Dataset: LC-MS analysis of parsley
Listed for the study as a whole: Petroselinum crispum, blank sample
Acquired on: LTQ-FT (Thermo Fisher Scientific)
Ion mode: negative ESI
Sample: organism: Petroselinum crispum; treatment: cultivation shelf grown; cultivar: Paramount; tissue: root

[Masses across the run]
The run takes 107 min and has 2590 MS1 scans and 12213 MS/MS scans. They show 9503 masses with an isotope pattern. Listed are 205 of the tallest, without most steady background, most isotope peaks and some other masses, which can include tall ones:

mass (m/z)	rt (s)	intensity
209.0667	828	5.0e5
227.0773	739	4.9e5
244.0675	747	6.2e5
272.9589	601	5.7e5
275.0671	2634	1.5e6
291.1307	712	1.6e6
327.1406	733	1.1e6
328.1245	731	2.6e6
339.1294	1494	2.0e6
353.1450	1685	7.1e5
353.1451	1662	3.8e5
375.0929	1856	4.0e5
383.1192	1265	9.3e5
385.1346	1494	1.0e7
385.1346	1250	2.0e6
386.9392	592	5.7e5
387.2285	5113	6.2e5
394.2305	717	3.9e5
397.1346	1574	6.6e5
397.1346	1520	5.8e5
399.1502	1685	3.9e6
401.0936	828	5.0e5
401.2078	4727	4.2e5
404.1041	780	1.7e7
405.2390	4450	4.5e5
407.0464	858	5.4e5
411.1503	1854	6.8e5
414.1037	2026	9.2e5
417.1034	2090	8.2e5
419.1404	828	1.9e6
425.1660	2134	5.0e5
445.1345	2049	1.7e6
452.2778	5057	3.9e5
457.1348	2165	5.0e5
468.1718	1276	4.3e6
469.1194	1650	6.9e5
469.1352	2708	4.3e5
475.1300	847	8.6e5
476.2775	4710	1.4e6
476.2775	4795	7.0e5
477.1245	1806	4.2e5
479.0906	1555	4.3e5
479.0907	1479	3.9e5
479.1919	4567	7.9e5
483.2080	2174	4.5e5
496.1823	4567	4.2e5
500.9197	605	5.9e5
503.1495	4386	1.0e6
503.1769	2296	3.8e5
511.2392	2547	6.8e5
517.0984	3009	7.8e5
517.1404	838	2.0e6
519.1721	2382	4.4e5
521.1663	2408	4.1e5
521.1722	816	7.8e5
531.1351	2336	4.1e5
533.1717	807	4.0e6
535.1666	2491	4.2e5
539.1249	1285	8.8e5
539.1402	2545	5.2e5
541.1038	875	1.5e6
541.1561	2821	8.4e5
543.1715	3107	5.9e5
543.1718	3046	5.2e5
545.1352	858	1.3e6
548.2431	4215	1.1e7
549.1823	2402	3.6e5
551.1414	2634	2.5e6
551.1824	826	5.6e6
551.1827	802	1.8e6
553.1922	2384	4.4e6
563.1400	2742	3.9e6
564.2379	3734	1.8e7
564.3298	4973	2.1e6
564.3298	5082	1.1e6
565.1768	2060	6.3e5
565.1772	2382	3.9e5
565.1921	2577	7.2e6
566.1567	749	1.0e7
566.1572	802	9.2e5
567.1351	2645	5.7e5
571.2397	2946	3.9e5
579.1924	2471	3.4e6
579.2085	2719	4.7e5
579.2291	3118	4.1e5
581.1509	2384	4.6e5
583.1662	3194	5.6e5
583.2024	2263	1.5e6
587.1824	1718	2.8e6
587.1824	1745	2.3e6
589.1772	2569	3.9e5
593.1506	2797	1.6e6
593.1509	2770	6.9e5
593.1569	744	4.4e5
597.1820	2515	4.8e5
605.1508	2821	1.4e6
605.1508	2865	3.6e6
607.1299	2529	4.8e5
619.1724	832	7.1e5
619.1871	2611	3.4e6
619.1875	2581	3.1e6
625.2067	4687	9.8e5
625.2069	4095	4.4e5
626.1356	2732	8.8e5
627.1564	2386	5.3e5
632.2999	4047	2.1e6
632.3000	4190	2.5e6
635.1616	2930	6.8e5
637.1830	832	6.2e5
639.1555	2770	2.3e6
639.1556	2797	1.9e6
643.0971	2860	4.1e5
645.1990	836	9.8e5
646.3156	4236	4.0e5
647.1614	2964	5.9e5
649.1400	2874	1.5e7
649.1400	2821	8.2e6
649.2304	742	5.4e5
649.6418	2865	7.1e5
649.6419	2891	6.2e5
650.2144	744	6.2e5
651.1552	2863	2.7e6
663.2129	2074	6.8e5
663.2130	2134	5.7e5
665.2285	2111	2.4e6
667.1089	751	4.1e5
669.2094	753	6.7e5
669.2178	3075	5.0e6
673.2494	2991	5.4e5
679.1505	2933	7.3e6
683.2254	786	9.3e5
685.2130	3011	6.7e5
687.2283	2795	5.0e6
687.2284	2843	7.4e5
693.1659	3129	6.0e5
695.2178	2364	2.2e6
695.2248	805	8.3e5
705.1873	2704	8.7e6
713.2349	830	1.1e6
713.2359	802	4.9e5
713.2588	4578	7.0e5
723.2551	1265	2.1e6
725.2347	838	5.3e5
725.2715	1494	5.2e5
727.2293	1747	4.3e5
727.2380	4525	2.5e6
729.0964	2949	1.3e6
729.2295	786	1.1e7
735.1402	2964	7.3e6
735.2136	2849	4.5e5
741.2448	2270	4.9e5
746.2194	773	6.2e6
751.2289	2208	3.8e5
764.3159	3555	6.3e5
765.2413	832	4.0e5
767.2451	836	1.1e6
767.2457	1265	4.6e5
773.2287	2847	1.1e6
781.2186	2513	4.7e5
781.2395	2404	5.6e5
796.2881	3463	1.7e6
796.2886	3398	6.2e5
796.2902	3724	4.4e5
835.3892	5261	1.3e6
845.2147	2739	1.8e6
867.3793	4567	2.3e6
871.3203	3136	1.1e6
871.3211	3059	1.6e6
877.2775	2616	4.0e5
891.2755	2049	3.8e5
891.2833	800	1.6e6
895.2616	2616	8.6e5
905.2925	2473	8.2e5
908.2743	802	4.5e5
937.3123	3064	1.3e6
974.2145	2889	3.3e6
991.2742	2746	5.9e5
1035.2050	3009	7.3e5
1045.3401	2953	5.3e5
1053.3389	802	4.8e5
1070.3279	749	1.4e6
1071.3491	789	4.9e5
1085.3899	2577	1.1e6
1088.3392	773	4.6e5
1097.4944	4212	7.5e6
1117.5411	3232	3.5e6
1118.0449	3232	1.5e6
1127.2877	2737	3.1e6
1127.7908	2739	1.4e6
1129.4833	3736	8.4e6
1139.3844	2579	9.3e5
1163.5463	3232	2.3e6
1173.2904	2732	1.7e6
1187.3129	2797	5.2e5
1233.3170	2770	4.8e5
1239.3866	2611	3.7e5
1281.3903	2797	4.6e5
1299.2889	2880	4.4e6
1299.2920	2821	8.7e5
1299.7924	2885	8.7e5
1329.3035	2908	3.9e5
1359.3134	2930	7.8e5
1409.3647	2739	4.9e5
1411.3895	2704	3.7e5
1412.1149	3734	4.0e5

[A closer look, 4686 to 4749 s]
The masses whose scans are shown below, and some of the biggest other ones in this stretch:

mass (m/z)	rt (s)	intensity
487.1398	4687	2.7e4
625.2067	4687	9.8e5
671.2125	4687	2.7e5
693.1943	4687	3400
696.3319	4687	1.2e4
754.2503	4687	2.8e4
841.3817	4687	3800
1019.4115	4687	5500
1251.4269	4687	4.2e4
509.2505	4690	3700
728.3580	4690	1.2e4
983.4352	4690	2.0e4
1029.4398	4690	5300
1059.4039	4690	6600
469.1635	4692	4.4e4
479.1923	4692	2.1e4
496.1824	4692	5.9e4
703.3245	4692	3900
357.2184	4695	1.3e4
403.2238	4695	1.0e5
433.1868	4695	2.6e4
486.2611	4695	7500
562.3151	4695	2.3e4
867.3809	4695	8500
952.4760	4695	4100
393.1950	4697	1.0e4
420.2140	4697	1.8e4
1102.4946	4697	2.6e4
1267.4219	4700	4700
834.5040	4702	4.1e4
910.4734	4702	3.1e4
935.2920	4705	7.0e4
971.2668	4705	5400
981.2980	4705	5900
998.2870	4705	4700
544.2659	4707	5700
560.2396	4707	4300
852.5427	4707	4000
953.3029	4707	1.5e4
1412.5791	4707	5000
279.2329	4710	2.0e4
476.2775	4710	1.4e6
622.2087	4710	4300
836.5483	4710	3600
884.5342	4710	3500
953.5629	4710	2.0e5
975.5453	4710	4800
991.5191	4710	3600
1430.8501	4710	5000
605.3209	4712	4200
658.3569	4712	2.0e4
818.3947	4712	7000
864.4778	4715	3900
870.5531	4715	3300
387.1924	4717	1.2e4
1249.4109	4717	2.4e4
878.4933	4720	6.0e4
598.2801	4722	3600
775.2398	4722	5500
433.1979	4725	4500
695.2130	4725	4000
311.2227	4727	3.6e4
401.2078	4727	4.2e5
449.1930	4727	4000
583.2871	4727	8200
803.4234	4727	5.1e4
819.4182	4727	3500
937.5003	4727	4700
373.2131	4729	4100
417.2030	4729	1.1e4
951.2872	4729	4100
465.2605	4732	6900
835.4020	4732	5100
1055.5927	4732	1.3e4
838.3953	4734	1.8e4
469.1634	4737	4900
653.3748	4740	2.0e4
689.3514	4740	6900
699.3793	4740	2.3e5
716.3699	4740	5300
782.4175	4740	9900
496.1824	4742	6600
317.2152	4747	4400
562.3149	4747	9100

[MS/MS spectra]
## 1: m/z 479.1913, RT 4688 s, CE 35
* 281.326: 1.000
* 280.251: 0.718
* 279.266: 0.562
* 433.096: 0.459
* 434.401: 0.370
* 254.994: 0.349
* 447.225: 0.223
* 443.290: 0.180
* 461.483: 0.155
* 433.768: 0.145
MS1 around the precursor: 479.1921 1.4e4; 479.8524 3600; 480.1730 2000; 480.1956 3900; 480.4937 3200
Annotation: Tentative composition C24H31O10-. A better scan would help confirm this. Much of the strong signal is not assigned to this ion.

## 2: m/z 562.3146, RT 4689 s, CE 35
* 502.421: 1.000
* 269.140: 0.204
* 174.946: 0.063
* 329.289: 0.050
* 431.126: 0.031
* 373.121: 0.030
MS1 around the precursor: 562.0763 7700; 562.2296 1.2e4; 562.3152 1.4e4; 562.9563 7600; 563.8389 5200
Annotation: Tentative composition C27H49NO9P-. A better scan would help confirm this. Much of the strong signal is not assigned to this ion. The spectrum may be mixed.

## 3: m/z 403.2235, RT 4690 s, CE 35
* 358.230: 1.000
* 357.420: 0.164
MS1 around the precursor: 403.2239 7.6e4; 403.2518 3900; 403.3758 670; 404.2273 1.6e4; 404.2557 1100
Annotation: The ion is C22H31N2O5-. A better scan would help confirm this. Much of the strong signal is not assigned to this ion.

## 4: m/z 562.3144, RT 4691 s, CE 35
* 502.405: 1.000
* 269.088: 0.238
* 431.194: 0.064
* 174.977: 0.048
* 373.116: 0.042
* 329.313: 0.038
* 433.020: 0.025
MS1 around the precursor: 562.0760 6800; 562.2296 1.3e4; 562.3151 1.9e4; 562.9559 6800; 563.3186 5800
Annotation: Tentative composition C27H49NO9P-. A better scan would help confirm this. Much of the strong signal is not assigned to this ion. The spectrum may be mixed.

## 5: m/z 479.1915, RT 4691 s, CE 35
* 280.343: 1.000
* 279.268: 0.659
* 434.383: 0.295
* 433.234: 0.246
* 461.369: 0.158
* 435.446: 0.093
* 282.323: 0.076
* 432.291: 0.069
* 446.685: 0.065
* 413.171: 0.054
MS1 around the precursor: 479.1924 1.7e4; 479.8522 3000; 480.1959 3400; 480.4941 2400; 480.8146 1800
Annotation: Tentative composition C24H31O10-. A better scan would help confirm this. Much of the strong signal is not assigned to this ion.

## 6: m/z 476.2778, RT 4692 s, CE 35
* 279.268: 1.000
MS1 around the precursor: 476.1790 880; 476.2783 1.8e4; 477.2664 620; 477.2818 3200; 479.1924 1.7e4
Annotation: The ion is C23H43NO7P-. A better scan would help confirm this.

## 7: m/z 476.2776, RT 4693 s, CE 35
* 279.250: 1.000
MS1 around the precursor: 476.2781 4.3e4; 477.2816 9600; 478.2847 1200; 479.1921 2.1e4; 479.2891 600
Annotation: The ion is C23H43NO7P-. A better scan would help confirm this.

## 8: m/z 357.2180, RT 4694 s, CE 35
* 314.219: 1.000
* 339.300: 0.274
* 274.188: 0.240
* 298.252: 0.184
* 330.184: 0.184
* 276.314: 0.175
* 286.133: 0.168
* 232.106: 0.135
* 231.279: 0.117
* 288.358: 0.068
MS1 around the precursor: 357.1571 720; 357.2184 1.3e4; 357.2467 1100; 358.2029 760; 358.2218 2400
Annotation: Comes out with scan 3, and the two masses fit one molecule, C21H30N2O3, as [M+HCOO]- there and [M-H]- here. That would make the ion C21H29N2O3-.

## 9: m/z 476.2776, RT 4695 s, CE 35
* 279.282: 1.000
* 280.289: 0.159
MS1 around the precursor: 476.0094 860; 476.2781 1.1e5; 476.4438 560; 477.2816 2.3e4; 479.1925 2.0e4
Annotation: The ion is C23H43NO7P-. A better scan would help confirm this.

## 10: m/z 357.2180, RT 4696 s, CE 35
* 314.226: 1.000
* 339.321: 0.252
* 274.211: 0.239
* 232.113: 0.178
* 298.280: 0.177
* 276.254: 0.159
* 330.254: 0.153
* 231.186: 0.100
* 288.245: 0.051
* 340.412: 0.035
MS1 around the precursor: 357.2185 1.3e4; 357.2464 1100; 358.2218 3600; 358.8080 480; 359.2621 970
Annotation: Elutes with scan 3, and the two masses fit one molecule, C21H30N2O3, as [M+HCOO]- there and [M-H]- here. That would make the ion C21H29N2O3-.

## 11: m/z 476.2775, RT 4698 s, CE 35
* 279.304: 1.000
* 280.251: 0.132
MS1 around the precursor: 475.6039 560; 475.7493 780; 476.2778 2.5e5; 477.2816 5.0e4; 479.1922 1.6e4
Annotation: The ion is C23H43NO7P-. A better scan would help confirm this.

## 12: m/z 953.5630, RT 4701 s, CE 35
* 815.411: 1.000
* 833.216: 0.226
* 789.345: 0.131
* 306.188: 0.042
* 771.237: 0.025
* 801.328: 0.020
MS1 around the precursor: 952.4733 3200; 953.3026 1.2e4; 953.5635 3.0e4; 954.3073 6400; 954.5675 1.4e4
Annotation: The ion is C46H87N2O14P2-. This ion alone may not settle the call. Much of the strong signal is not assigned to this ion.

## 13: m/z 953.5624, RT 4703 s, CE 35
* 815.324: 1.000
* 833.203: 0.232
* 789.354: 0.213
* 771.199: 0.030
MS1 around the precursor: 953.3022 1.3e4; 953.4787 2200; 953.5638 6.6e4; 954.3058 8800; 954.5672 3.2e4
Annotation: The ion is C46H87N2O14P2-. This ion alone may not settle the call. Much of the strong signal is not assigned to this ion.

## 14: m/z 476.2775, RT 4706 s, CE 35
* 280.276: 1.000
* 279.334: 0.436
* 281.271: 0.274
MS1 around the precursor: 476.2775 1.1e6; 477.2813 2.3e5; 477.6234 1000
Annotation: Likely formula C23H44NO7P ([M-H]-, ion C23H43NO7P-). Confidence 0.92. Likely class: Glycerophospholipids. A better scan would help confirm this.

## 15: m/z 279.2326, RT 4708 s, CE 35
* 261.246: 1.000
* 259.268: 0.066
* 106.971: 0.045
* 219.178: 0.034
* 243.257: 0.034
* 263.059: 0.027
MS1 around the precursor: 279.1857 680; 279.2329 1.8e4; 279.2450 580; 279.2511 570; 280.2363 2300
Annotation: Tentative composition C18H31O2-. Much of the strong signal is not assigned to this ion.

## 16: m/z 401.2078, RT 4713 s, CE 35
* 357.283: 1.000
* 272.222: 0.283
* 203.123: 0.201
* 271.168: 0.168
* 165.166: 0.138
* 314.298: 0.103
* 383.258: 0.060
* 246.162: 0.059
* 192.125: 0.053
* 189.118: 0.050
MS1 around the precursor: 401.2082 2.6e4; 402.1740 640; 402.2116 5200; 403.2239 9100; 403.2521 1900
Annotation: Tentative composition C22H29N2O5-. Much of the strong signal is not assigned to this ion.

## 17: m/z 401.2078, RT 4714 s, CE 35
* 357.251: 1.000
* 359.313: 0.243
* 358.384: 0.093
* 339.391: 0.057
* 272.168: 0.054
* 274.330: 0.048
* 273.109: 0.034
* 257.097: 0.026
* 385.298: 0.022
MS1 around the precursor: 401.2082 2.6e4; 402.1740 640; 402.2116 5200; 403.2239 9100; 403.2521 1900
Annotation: The ion is C22H29N2O5-. A better scan would help confirm this. Much of the strong signal is not assigned to this ion.

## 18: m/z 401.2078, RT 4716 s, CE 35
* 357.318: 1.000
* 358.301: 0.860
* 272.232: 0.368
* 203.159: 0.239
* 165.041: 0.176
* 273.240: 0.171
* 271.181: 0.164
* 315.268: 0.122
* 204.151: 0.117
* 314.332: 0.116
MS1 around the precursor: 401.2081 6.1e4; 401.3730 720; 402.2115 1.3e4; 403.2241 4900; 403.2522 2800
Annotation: Tentative composition C22H29N2O5-. Much of the strong signal is not assigned to this ion.

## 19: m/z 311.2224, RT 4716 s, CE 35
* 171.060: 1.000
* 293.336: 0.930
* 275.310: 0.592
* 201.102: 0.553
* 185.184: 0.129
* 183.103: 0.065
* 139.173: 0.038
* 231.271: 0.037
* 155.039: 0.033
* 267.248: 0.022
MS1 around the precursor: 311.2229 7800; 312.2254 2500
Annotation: Tentative composition C18H31O4-. Much of the strong signal is not assigned to this ion.

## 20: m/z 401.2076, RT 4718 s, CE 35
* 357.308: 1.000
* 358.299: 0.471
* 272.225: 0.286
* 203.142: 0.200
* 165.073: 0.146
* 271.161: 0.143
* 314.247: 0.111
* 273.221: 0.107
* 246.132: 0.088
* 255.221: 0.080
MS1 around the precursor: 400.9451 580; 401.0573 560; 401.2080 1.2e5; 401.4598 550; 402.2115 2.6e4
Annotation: The ion is C22H29N2O5-. A better scan would help confirm this. Much of the strong signal is not assigned to this ion.

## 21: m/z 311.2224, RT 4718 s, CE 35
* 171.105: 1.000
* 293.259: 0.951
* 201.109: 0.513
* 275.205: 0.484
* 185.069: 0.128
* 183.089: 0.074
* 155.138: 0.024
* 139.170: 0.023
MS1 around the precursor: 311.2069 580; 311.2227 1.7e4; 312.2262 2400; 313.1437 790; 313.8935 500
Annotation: Likely formula C18H32O4 ([M-H]-, ion C18H31O4-). Much of the strong signal is not assigned to this ion.

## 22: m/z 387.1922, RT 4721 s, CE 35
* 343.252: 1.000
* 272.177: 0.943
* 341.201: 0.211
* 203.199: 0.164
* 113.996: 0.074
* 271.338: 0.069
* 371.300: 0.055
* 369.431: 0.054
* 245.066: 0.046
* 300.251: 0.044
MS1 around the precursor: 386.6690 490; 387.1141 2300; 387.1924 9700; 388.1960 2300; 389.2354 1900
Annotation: Tentative composition C21H27N2O5-. Much of the strong signal is not assigned to this ion.

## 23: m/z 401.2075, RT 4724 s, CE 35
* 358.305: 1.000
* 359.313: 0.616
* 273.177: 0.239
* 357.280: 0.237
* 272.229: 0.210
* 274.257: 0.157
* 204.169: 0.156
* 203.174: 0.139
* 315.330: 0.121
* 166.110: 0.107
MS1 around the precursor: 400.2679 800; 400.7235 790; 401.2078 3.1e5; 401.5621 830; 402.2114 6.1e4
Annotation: The ion is C22H29N2O5-. A better scan would help confirm this. Much of the strong signal is not assigned to this ion.

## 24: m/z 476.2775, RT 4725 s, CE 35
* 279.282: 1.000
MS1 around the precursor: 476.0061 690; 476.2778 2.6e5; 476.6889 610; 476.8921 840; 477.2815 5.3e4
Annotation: The ion is C23H43NO7P-. A better scan would help confirm this.

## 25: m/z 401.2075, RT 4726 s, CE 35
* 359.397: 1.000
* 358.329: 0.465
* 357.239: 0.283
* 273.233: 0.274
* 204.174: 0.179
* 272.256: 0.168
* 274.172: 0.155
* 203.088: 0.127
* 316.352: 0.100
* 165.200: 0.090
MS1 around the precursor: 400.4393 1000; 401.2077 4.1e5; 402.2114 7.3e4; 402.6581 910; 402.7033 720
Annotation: The ion is C22H29N2O5-. A better scan would help confirm this. Much of the strong signal is not assigned to this ion.

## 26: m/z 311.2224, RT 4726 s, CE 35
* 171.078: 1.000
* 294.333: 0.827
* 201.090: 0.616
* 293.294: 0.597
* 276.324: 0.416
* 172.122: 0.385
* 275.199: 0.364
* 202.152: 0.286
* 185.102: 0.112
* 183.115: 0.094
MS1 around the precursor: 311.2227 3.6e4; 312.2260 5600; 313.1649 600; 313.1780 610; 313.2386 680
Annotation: Tentative composition C18H31O4-. Much of the strong signal is not assigned to this ion.

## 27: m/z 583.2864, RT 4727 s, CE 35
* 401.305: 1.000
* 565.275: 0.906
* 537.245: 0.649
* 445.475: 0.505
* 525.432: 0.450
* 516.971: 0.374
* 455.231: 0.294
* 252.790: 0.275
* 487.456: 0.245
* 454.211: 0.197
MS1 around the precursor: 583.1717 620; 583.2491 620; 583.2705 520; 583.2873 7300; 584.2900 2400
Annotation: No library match. Tentative formulas, best first: C28H43N2O11- 0.63. The first would be C28H44N2O11 as [M-H]-. Assuming C28H43N2O11-: fragment formulas: 565.275 C28H41N2O10-, 537.245 C26H37N2O10-, 401.305 C26H41O3-. Mass differences fit H2O to 565.275, C2H6O to 537.245.

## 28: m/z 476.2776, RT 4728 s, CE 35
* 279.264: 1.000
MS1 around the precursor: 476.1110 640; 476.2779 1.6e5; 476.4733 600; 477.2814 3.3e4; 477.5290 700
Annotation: The ion is C23H43NO7P-. A better scan would help confirm this.

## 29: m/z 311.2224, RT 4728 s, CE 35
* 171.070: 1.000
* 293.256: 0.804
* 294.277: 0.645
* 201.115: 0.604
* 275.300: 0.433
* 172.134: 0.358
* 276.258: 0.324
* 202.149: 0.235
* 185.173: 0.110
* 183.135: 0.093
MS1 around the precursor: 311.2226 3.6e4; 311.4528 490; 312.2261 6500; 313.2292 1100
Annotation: Tentative composition C18H31O4-. Much of the strong signal is not assigned to this ion.

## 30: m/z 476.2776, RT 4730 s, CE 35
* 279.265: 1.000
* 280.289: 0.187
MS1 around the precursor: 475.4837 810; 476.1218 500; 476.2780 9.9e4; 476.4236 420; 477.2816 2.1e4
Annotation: The ion is C23H43NO7P-. A better scan would help confirm this.

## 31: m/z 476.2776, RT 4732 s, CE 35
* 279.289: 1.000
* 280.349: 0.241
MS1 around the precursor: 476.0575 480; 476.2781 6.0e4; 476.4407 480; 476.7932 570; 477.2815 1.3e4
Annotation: The ion is C23H43NO7P-. A better scan would help confirm this.

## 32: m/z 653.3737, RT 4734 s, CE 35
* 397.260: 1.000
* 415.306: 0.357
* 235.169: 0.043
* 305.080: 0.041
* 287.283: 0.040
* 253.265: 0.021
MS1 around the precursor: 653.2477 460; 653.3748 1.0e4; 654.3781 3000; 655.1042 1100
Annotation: Tentative composition C31H57O14-.
Peak assignments: 415.306 C23H43O6- | 397.260 C22H37O6-

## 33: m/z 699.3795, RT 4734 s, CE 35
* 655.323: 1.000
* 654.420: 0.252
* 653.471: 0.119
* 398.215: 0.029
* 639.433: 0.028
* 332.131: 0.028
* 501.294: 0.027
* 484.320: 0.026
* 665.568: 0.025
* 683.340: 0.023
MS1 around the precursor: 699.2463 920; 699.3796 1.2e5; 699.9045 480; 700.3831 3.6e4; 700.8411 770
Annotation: Elutes with scan 32, and together they fit one molecule, C31H58O14, as [M-H]- there and [M+HCOO]- here. That would make the ion C32H59O16-.

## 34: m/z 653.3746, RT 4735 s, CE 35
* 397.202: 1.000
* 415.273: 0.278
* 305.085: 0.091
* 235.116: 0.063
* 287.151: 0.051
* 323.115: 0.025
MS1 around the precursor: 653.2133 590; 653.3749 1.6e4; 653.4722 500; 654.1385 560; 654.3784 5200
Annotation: Tentative composition C31H57O14-. A better scan would help confirm this. Much of the strong signal is not assigned to this ion.

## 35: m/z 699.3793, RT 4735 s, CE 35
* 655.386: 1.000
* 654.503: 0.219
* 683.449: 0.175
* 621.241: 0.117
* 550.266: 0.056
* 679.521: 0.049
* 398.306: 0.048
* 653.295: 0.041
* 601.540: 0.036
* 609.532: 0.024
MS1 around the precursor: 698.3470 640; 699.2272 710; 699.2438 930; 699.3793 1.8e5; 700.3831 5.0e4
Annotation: Elutes with scan 32, and together they fit one molecule, C31H58O14, as [M-H]- there and [M+HCOO]- here. That would make the ion C32H59O16-.

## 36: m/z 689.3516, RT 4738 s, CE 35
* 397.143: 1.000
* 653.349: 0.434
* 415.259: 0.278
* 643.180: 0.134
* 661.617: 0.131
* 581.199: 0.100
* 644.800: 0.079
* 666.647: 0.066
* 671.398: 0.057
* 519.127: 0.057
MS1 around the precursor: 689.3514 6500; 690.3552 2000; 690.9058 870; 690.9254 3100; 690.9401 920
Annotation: Comes out with scan 32, and together they fit one molecule, C31H58O14, as [M-H]- there and [M+Cl]- here. The ion is then C31H58ClO14-.

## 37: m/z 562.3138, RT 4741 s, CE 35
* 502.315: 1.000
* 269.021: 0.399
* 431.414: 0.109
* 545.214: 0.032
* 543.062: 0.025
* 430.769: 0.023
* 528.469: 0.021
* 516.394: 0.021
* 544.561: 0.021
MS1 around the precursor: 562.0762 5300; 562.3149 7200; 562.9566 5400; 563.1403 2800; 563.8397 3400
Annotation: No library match. Tentative formulas, best first: C29H44N3O8- 0.10. The spectrum may be mixed.

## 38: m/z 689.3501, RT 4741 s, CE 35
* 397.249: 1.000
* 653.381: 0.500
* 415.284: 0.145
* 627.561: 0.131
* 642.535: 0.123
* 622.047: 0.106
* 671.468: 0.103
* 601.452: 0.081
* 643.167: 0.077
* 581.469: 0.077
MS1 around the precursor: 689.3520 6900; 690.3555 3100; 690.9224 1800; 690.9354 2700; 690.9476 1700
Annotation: Comes out with scan 32, and together they fit one molecule, C31H58O14, as [M-H]- there and [M+Cl]- here. The ion is then C31H58ClO14-.

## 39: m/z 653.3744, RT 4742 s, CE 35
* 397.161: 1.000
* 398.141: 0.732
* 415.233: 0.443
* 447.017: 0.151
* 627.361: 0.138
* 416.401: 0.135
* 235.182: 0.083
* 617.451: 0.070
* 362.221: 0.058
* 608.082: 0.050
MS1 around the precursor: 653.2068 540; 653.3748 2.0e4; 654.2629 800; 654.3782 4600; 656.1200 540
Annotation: Tentative composition C31H57O14-. A better scan would help confirm this.

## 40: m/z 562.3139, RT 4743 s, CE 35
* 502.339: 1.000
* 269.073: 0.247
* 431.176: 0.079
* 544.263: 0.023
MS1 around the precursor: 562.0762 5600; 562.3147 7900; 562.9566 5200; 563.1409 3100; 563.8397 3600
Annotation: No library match. Tentative formulas, best first: C27H49NO9P- 0.85. The first would be C27H50NO9P as [M-H]-. The spectrum may be mixed.

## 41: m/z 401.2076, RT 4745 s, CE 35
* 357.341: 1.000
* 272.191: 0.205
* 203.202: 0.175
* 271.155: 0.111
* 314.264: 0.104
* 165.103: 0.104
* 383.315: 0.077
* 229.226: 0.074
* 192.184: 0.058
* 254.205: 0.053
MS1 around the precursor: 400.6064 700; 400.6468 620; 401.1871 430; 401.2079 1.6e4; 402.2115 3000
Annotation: The ion is C22H29N2O5-. A better scan would help confirm this. Much of the strong signal is not assigned to this ion.

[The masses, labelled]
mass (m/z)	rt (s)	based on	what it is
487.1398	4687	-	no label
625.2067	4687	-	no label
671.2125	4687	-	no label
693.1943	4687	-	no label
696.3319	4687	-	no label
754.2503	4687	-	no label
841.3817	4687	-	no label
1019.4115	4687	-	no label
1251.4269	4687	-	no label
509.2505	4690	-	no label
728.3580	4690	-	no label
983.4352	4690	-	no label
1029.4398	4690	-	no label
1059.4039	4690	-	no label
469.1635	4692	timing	probably [M+Cl]- of the molecule that gives 479.1923 (tentatively C23H30O8)
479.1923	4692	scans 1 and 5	tentatively C24H31O10- (the spectrum may be mixed), which with 433.1868, 469.1635, 496.1824 and 867.3809 fits [M+HCOO]- of C23H30O8
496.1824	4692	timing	probably [M+NO3]- of the molecule that gives 479.1923 (tentatively C23H30O8)
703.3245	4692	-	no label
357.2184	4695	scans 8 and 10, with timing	probably [M-H]- of the molecule that gives 403.2238 (C21H30N2O3)
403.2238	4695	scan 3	probably C22H31N2O5- (the spectrum may be mixed), which with 357.2184, 393.1950 and 420.2140 fits [M+HCOO]- of C21H30N2O3
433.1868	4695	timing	probably [M-H]- of the molecule that gives 479.1923 (tentatively C23H30O8)
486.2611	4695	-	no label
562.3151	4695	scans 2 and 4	tentatively C27H49NO9P- (the spectrum may be mixed)
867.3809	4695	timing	probably [2M-H]- of the molecule that gives 479.1923 (tentatively C23H30O8)
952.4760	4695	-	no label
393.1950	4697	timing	probably [M+Cl]- of the molecule that gives 403.2238 (C21H30N2O3)
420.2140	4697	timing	probably [M+NO3]- of the molecule that gives 403.2238 (C21H30N2O3)
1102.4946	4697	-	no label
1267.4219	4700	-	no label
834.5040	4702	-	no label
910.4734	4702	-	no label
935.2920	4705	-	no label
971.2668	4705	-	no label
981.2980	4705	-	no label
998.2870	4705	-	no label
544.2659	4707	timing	probably [M-H+HCOONa]- of the molecule that gives 476.2775 (C23H44NO7P)
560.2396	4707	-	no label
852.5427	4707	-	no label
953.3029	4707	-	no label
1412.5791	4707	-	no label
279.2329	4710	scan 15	tentatively C18H31O2- (the spectrum may be mixed)
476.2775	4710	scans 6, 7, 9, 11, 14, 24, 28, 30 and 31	probably C23H44NO7P [M-H]-
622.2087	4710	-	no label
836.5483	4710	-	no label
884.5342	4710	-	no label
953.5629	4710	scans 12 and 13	probably C46H87N2O14P2- (the spectrum may be mixed)
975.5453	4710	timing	probably [2M+Na-2H]- of the molecule that gives 476.2775 (C23H44NO7P)
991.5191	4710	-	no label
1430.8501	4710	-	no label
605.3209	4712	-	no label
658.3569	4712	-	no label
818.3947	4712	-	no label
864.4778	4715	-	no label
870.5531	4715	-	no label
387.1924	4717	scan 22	tentatively C21H27N2O5- (the spectrum may be mixed)
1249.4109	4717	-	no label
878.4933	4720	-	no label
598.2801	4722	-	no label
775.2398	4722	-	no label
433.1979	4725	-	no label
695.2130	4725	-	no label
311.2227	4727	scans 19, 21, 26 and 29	probably C18H32O4 [M-H]- (the spectrum may be mixed)
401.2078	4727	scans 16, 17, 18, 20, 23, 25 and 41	tentatively C22H29N2O5- (the spectrum may be mixed)
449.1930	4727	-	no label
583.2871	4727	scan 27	no label
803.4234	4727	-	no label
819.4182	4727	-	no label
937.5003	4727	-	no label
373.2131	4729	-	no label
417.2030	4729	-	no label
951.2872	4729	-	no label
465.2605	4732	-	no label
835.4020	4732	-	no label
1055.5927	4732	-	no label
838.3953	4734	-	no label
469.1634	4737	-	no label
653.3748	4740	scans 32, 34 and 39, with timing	probably [M-H]- of the molecule that gives 699.3793 (tentatively C31H58O14)
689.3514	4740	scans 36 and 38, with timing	probably [M+Cl]- of the molecule that gives 699.3793 (tentatively C31H58O14)
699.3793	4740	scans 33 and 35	tentatively C32H59O16-, which with 653.3748, 689.3514 and 716.3699 fits [M+HCOO]- of C31H58O14
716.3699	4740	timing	probably [M+NO3]- of the molecule that gives 699.3793 (tentatively C31H58O14)
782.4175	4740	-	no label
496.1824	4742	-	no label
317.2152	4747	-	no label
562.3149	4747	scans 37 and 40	no label

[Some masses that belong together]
- At 4692 s, 5 masses probably come from one molecule, C23H30O8: 479.1923 [M+HCOO]-, 433.1868 [M-H]-, 469.1635 [M+Cl]-, 496.1824 [M+NO3]- and 867.3809 [2M-H]-.
- At 4695 s, 4 masses probably come from one molecule, C21H30N2O3: 403.2238 [M+HCOO]-, 357.2184 [M-H]-, 393.1950 [M+Cl]- and 420.2140 [M+NO3]-.
- At 4710 s, 3 masses probably come from one molecule, C23H44NO7P: 476.2775 [M-H]-, 544.2659 [M-H+HCOONa]- and 975.5453 [2M+Na-2H]-.
- At 4740 s, 4 masses probably come from one molecule, C31H58O14: 699.3793 [M+HCOO]-, 653.3748 [M-H]-, 689.3514 [M+Cl]- and 716.3699 [M+NO3]-.